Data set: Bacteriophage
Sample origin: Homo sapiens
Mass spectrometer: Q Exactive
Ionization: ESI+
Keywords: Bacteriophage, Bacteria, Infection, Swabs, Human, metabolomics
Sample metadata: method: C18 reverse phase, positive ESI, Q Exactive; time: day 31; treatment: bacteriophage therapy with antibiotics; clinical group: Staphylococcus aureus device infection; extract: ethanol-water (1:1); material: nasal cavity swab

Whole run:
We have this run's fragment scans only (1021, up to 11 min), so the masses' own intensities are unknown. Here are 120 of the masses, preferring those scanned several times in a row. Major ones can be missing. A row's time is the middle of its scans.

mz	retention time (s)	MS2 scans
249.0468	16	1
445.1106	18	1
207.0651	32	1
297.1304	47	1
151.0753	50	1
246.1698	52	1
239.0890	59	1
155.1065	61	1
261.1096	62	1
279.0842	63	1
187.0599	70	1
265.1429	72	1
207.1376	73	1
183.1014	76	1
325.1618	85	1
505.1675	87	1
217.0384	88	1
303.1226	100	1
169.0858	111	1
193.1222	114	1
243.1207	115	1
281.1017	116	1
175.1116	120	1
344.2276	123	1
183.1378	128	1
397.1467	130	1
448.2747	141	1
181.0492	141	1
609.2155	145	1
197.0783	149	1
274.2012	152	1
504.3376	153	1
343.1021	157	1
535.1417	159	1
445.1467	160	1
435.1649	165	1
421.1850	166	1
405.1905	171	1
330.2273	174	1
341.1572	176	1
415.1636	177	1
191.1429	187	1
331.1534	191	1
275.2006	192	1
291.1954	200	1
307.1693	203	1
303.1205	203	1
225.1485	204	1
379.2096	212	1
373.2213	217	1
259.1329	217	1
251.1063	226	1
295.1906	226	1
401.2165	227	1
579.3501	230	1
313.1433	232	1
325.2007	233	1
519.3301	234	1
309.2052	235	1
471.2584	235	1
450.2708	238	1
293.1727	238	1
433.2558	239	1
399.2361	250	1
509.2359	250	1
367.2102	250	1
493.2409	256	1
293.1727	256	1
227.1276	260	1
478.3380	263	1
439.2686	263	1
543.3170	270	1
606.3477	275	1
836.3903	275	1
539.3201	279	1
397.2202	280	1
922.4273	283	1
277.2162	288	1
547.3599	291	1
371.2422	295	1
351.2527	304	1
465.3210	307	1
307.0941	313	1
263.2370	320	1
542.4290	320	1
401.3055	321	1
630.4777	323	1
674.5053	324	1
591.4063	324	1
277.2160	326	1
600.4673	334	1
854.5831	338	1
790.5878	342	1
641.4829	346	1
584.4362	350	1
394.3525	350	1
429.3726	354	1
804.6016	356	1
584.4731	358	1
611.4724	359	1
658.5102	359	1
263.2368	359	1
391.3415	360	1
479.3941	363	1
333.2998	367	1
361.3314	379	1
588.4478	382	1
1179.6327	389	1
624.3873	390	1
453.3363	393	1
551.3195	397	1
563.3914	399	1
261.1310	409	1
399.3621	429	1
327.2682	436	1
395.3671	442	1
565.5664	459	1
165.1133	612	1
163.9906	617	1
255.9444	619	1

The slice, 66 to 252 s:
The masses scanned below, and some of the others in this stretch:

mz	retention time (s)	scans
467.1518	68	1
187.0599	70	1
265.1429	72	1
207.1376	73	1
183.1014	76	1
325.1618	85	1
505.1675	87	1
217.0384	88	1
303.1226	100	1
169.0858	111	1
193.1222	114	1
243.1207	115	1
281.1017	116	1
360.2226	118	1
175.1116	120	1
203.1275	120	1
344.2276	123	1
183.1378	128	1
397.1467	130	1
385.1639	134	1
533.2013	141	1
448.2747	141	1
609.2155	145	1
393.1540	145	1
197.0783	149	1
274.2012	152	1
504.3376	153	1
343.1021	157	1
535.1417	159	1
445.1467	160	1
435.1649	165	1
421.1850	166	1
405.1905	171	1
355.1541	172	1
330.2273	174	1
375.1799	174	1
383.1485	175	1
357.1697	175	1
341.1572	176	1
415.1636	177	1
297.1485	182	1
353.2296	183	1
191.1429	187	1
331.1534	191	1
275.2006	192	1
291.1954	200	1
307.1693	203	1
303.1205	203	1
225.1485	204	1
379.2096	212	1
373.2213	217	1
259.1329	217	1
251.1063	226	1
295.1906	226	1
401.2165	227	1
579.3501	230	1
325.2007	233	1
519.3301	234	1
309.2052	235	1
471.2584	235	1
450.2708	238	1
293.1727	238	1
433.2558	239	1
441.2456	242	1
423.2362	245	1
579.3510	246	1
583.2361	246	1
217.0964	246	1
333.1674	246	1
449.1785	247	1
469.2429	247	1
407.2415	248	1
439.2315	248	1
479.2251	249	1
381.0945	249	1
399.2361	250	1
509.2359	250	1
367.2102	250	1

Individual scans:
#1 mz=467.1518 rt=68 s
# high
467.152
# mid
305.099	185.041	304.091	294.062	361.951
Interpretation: Composition C20H28NaO11+; not identified further. Confidence 0.93.
Assigned peaks:
467.152: precursor
305.099: C14H18NaO6+
304.091: C14H17NaO6+•
185.041: C6H10NaO5+

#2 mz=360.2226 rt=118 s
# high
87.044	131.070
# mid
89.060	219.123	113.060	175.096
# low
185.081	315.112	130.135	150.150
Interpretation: Composition C14H34NO9+; not identified further. This ion alone may not settle the call. Confidence 0.95.
Assigned peaks:
175.096: C8H15O4+
131.070: C6H11O3+
113.060: C6H9O2+
89.060: C4H9O2+
87.044: C4H7O2+

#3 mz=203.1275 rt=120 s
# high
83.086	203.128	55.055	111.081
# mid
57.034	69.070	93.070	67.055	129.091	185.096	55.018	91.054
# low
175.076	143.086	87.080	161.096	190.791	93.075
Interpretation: Composition C10H19O4+; not identified further. Confidence 1.00.
Assigned peaks:
203.128: precursor
129.091: C7H13O2+ loss of C3H6O2
111.081: C7H11O+ loss of C3H8O3
93.070: C7H9+
91.054: C7H7+
83.086: C6H11+
69.070: C5H9+
67.055: C5H7+
57.034: C3H5O+
55.055: C4H7+
55.018: C3H3O+
Ranked candidates:
O=C(CCCCCCO)OCC(O)CO as [M+H-H2O]+ (in silico) (0.11)
2,3-dihydroxypropyl hept-4-enoate, CCC=CCCC(=O)OCC(O)CO as [M+H]+ (0.04)
not listed (0.85)

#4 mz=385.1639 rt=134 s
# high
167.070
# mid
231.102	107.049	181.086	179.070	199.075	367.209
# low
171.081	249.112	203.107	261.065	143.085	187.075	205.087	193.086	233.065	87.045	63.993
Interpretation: Likely formula C22H24O6 ([M+H]+, ion C22H25O6+). Confidence 0.76.
Assigned peaks:
249.112: C14H17O4+
231.102: C14H15O3+
199.075: C13H11O2+
181.086: C10H13O3+
179.070: C10H11O3+
171.081: C12H11O+
167.070: C9H11O3+
107.049: C7H7O+

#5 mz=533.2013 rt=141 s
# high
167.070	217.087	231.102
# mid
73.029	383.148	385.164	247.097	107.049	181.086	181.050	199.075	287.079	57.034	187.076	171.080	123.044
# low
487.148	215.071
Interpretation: Composition C27H33O11+; not identified further. Confidence 0.99.
Assigned peaks:
385.164: C22H25O6+
383.148: C22H23O6+
247.097: C14H15O4+
231.102: C14H15O3+
217.087: C13H13O3+
215.071: C13H11O3+
199.075: C13H11O2+
187.076: C12H11O2+
181.086: C10H13O3+
181.050: C9H9O4+
171.080: C12H11O+
167.070: C9H11O3+
123.044: C7H7O2+
107.049: C7H7O+
73.029: C3H5O2+
57.034: C3H5O+

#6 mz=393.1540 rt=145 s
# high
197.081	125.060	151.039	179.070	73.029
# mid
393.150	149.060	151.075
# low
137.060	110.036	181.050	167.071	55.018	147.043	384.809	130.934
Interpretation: Composition C20H25O8+; not identified further. Confidence 1.00. Class: Organooxygen compounds.
Assigned peaks:
393.150: precursor
197.081: C10H13O4+
181.050: C9H9O4+
179.070: C10H11O3+
151.075: C9H11O2+
151.039: C8H7O3+
149.060: C9H9O2+
137.060: C8H9O2+
125.060: C7H9O2+
73.029: C3H5O2+

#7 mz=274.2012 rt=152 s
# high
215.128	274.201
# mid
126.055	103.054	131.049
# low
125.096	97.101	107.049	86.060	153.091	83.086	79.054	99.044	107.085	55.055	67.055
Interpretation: Composition C14H28NO4+; not identified further. Confidence 1.00.
Assigned peaks:
274.201: precursor
215.128: C11H19O4+ loss of C3H9N
131.049: C9H7O+
126.055: C6H8NO2+
125.096: C8H13O+
103.054: C8H7+
97.101: C7H13+

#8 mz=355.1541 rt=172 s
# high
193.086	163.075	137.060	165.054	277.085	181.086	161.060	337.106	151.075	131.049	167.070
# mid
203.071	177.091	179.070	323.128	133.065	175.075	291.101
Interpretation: Composition C21H23O5+; not identified further. Confidence 0.98.
Assigned peaks:
323.128: C20H19O4+ loss of CH4O
291.101: C19H15O3+
277.085: C18H13O3+
203.071: C12H11O3+
193.086: C11H13O3+
181.086: C10H13O3+
179.070: C10H11O3+
177.091: C11H13O2+
175.075: C11H11O2+
167.070: C9H11O3+
165.054: C9H9O3+
163.075: C10H11O2+
161.060: C10H9O2+
151.075: C9H11O2+
137.060: C8H9O2+
133.065: C9H9O+
131.049: C9H7O+

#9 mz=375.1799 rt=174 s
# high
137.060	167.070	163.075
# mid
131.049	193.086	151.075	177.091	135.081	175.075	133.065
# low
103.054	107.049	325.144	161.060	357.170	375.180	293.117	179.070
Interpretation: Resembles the [M+H-H2O]+ spectrum of Secoisolariciresinol (COc1cc(CC(CO)C(CO)Cc2ccc(O)c(OC)c2)ccc1O, m/z 345.1697); the precursor differs by +CH2O. Ion formula C21H27O6+. Treat the relationship as a lead only.
Assigned peaks:
375.180: precursor
357.170: C21H25O5+ loss of H2O
325.144: C20H21O4+
293.117: C19H17O3+
193.086: C11H13O3+
179.070: C10H11O3+
177.091: C11H13O2+
175.075: C11H11O2+
167.070: C9H11O3+
163.075: C10H11O2+
161.060: C10H9O2+
151.075: C9H11O2+
137.060: C8H9O2+
135.081: C9H11O+
133.065: C9H9O+
131.049: C9H7O+
107.049: C7H7O+
103.054: C8H7+

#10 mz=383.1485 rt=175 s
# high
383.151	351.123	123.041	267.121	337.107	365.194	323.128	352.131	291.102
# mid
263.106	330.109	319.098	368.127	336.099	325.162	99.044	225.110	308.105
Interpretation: Composition C22H23O6+; not identified further. Confidence 1.00.
Assigned peaks:
383.151: precursor
368.127: C21H20O6+•
352.131: C21H20O5+•
351.123: C21H19O5+ loss of CH4O
337.107: C20H17O5+ loss of C2H6O
336.099: C20H16O5+•
323.128: C20H19O4+ loss of C2H4O2
308.105: C19H16O4+•
291.102: C19H15O3+ loss of C3H8O3
263.106: C18H15O2+
99.044: C5H7O2+

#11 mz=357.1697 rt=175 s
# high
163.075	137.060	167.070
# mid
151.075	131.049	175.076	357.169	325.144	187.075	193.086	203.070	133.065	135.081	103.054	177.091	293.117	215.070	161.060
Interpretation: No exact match. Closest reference: Secoisolariciresinol, COc1cc(CC(CO)C(CO)Cc2ccc(O)c(OC)c2)ccc1O ([M+H-2H2O]+ 327.1591), shifted by +30.0106 (+CH2O). That gives C21H25O5+. The scaffold is a hypothesis.
Assigned peaks:
357.169: precursor
325.144: C20H21O4+ loss of CH4O
293.117: C19H17O3+
193.086: C11H13O3+
187.075: C12H11O2+
177.091: C11H13O2+
175.076: C11H11O2+
167.070: C9H11O3+
163.075: C10H11O2+
161.060: C10H9O2+
151.075: C9H11O2+
137.060: C8H9O2+
135.081: C9H11O+
133.065: C9H9O+
131.049: C9H7O+
103.054: C8H7+

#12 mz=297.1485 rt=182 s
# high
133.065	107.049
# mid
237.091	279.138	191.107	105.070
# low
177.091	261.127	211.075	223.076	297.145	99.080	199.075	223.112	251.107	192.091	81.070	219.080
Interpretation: Level 3: related to the [M+H-H2O]+ ion of Enterolactone, O=C1OCC(Cc2cccc(O)c2)C1Cc1cccc(O)c1, with +CH4 (+16.0313 Da). Ion formula C19H21O3+. Treat the relationship as a lead only.
Assigned peaks:
297.145: precursor
279.138: C19H19O2+ loss of H2O
261.127: C19H17O+ loss of 2 H2O
133.065: C9H9O+
107.049: C7H7O+
105.070: C8H9+

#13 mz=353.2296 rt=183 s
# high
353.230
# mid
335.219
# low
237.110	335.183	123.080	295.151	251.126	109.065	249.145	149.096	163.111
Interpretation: Likely formula C18H34O5 ([M+Na]+, ion C18H34NaO5+). Confidence 0.97.
Assigned peaks:
353.230: precursor
335.219: C18H32NaO4+ loss of H2O
295.151: C14H24NaO5+ loss of C4H10
251.126: C12H20NaO4+
249.145: C13H22NaO3+
237.110: C11H18NaO4+
149.096: C10H13O+
123.080: C8H11O+
109.065: C7H9O+

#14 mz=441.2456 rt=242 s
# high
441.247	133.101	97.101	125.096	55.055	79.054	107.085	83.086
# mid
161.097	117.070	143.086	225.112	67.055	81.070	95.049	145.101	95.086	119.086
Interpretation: Ion formula probably C21H38NaO8+. This ion alone may not settle the call. Confidence 0.86.
Assigned peaks:
441.247: precursor
225.112: C12H17O4+
161.097: C11H13O+
145.101: C11H13+
143.086: C11H11+
133.101: C10H13+
125.096: C8H13O+
119.086: C9H11+
117.070: C9H9+
107.085: C8H11+
97.101: C7H13+
95.086: C7H11+
95.049: C6H7O+
83.086: C6H11+
81.070: C6H9+
79.054: C6H7+
67.055: C5H7+
55.055: C4H7+

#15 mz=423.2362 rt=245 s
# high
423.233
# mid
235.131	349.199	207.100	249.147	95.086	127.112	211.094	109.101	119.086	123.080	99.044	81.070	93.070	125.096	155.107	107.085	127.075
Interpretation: Likely formula C21H36O7 ([M+Na]+, ion C21H36NaO7+). This scan alone may not settle the call. Confidence 0.83.
Assigned peaks:
423.233: precursor
349.199: C18H30NaO5+ loss of C3H6O2
249.147: C13H22NaO3+
235.131: C12H20NaO3+
211.094: C9H16NaO4+
207.100: C10H16NaO3+
155.107: C9H15O2+
127.112: C8H15O+
127.075: C7H11O2+
125.096: C8H13O+
123.080: C8H11O+
119.086: C9H11+
109.101: C8H13+
107.085: C8H11+
99.044: C5H7O2+
95.086: C7H11+
93.070: C7H9+
81.070: C6H9+

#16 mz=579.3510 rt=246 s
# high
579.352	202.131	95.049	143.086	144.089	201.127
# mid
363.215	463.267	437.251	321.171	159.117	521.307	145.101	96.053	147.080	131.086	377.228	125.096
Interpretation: Small ions: 159.117 C12H15+, 145.101 C11H13+, 143.086 C11H11+, 125.096 C8H13O+, 95.049 C6H7O+. No confident formula. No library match.

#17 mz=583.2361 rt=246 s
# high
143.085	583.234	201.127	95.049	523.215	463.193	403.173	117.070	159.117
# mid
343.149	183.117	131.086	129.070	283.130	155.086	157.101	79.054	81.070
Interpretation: Ion formula probably C26H40NaO13+. Confidence 0.74.
Assigned peaks:
583.234: precursor
523.215: C24H36NaO11+ loss of C2H4O2
463.193: C22H32NaO9+
403.173: C20H28NaO7+
283.130: C16H20NaO3+
201.127: C14H17O+
183.117: C14H15+
159.117: C12H15+
157.101: C12H13+
155.086: C12H11+
143.085: C11H11+
131.086: C10H11+
129.070: C10H9+
117.070: C9H9+
95.049: C6H7O+
81.070: C6H9+
79.054: C6H7+

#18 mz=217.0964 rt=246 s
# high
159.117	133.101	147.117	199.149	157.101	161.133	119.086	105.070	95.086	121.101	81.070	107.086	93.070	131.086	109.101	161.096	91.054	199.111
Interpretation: Small ions: 161.096 C11H13O+, 133.101 C10H13+, 131.086 C10H11+, 121.101 C9H13+, 119.086 C9H11+, 109.101 C8H13+, 107.086 C8H11+, 105.070 C8H9+, 95.086 C7H11+, 93.070 C7H9+, 91.054 C7H7+, 81.070 C6H9+. Possible markers: 91.054 (benzyl or tropylium). No confident formula. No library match.

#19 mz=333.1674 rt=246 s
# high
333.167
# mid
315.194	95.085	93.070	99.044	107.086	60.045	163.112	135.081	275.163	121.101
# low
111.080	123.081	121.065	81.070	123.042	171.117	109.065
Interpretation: Ion formula probably C17H26NaO5+. This scan alone may not settle the call. Confidence 0.69.
Assigned peaks:
333.167: precursor
275.163: C15H24NaO3+ loss of C2H2O2
171.117: C13H15+
163.112: C11H15O+
135.081: C9H11O+
123.081: C8H11O+
123.042: C5H8NaO2+
121.101: C9H13+
121.065: C8H9O+
111.080: C7H11O+
109.065: C7H9O+
107.086: C8H11+
99.044: C5H7O2+
95.085: C7H11+
93.070: C7H9+
81.070: C6H9+

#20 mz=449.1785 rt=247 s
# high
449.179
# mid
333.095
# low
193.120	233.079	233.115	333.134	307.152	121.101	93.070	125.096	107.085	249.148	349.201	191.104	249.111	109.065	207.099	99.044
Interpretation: Ion formula probably C21H30NaO9+. Confidence 0.53.
Assigned peaks:
449.179: precursor
333.134: C18H21O6+
333.095: C15H18NaO7+
307.152: C15H24NaO5+
249.148: C15H21O3+
233.115: C12H18NaO3+
233.079: C11H14NaO4+
193.120: C10H18NaO2+
125.096: C8H13O+
121.101: C9H13+
107.085: C8H11+
93.070: C7H9+

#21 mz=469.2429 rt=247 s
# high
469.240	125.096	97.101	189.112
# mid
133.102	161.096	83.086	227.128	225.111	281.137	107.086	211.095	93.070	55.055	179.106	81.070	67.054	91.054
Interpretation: Small ions: 133.102 C10H13+, 125.096 C8H13O+, 107.086 C8H11+, 97.101 C7H13+, 93.070 C7H9+, 91.054 C7H7+, 83.086 C6H11+, 81.070 C6H9+, 67.054 C5H7+, 55.055 C4H7+. Possible markers: 91.054 (benzyl or tropylium). No confident formula. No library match.

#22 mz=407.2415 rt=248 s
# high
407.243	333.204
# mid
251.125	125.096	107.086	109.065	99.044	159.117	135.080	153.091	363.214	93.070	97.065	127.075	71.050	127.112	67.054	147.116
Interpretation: Small ions: 159.117 C12H15+, 153.091 C9H13O2+, 135.080 C9H11O+, 127.112 C8H15O+, 125.096 C8H13O+, 109.065 C7H9O+, 107.086 C8H11+, 99.044 C5H7O2+, 97.065 C6H9O+, 93.070 C7H9+, 71.050 C4H7O+, 67.054 C5H7+. No confident formula. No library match.

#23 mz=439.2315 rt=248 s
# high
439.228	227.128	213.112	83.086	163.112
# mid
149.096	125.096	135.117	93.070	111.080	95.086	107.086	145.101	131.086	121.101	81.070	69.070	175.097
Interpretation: Small ions: 163.112 C11H15O+, 149.096 C10H13O+, 145.101 C11H13+, 135.117 C10H15+, 131.086 C10H11+, 125.096 C8H13O+, 121.101 C9H13+, 111.080 C7H11O+, 107.086 C8H11+, 95.086 C7H11+, 93.070 C7H9+, 83.086 C6H11+, 81.070 C6H9+, 69.070 C5H9+. Formula candidates: C23H35O8+ 0.38. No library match.

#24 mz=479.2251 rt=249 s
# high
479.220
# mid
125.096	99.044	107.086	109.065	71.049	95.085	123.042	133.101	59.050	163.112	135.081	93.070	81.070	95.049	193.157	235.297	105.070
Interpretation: Small ions: 163.112 C11H15O+, 135.081 C9H11O+, 133.101 C10H13+, 125.096 C8H13O+, 109.065 C7H9O+, 107.086 C8H11+, 105.070 C8H9+, 99.044 C5H7O2+, 95.085 C7H11+, 95.049 C6H7O+, 93.070 C7H9+, 81.070 C6H9+, 71.049 C4H7O+, 59.050 C3H7O+. No confident formula. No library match.

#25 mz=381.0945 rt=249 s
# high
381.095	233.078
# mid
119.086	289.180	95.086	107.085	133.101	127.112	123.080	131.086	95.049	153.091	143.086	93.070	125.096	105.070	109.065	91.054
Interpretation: Likely formula C19H18O7 ([M+Na]+, ion C19H18NaO7+). This scan alone may not settle the call. Confidence 0.72.
Assigned peaks:
381.095: precursor
233.078: C11H14NaO4+
153.091: C9H13O2+
143.086: C11H11+
133.101: C10H13+
131.086: C10H11+
125.096: C8H13O+
123.080: C8H11O+
119.086: C9H11+
109.065: C7H9O+
107.085: C8H11+
105.070: C8H9+
95.086: C7H11+
95.049: C6H7O+
93.070: C7H9+
91.054: C7H7+

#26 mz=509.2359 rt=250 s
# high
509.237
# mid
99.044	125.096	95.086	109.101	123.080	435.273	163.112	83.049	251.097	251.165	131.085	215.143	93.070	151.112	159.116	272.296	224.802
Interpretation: Ion formula probably C26H37O10+. This scan alone may not settle the call. Confidence 0.71.
Assigned peaks:
509.237: precursor
251.165: C15H23O3+
215.143: C15H19O+
163.112: C11H15O+
159.116: C12H15+
151.112: C10H15O+
131.085: C10H11+
125.096: C8H13O+
123.080: C8H11O+
109.101: C8H13+
99.044: C5H7O2+
95.086: C7H11+
93.070: C7H9+
83.049: C5H7O+

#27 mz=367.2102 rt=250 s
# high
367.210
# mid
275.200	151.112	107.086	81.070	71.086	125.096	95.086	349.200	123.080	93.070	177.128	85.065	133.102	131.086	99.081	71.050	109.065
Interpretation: Neutral losses: H2O to 349.200. Formula candidates: C20H31O6+ 0.72. If C20H31O6+: fragment formulas: 275.200 C18H27O2+, 177.128 C12H17O+, 151.112 C10H15O+, 133.102 C10H13+, 131.086 C10H11+, 125.096 C8H13O+, 123.080 C8H11O+, 109.065 C7H9O+, 107.086 C8H11+, 99.081 C6H11O+, 95.086 C7H11+, 93.070 C7H9+, 85.065 C5H9O+, 81.070 C6H9+, 71.086 C5H11+, 71.050 C4H7O+. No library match.

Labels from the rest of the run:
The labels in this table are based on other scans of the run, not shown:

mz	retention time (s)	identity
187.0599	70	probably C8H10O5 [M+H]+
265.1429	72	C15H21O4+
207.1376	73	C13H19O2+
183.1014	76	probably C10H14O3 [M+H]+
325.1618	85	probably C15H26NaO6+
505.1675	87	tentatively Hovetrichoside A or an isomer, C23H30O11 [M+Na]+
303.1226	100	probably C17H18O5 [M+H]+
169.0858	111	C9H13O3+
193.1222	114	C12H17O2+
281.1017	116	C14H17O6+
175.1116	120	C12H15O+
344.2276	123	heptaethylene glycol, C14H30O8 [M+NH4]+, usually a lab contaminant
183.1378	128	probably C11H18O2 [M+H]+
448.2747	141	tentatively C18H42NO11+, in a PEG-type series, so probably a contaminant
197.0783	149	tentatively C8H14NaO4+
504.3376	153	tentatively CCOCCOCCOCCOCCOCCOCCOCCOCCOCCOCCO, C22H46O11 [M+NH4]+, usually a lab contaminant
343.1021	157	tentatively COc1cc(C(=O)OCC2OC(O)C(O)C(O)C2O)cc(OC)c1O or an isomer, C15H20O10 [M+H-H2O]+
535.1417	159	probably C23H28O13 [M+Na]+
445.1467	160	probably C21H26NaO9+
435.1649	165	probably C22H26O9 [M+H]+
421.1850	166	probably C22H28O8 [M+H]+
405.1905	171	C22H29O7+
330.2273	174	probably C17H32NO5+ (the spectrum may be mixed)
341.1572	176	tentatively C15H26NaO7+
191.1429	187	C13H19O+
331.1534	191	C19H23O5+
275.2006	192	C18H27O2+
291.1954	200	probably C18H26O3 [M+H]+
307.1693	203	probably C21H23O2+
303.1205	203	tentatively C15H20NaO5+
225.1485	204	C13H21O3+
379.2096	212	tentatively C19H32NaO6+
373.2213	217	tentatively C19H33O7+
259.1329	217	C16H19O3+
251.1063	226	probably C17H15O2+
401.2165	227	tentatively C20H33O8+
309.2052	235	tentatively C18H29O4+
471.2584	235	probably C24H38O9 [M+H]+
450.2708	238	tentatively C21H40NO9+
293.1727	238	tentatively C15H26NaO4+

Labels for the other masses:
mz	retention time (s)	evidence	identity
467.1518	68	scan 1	C20H28NaO11+
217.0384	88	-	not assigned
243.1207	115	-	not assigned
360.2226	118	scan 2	probably C14H34NO9+, in a PEG-type series, so probably a contaminant
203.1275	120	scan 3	C10H19O4+
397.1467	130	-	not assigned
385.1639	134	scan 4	probably C22H24O6 [M+H]+
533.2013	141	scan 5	C27H33O11+
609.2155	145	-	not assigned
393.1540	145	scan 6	C20H25O8+
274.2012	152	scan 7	C14H28NO4+
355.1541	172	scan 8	C21H23O5+
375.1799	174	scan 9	C21H27O6+
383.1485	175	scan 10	C22H23O6+
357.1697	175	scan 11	C21H25O5+
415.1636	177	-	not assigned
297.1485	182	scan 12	C19H21O3+
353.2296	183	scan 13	probably C18H34O5 [M+Na]+
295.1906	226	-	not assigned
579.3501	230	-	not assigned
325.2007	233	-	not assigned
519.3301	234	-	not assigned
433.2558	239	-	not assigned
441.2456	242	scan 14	tentatively C21H38NaO8+
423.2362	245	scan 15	probably C21H36O7 [M+Na]+
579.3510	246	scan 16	not assigned
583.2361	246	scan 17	tentatively C26H40NaO13+
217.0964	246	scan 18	not assigned
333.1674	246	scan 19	tentatively C17H26NaO5+
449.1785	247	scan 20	tentatively C21H30NaO9+
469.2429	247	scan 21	not assigned
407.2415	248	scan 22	not assigned
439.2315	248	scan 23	not assigned
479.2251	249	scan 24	not assigned
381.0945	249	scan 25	probably C19H18O7 [M+Na]+
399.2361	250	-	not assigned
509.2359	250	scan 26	tentatively C26H37O10+
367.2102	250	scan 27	not assigned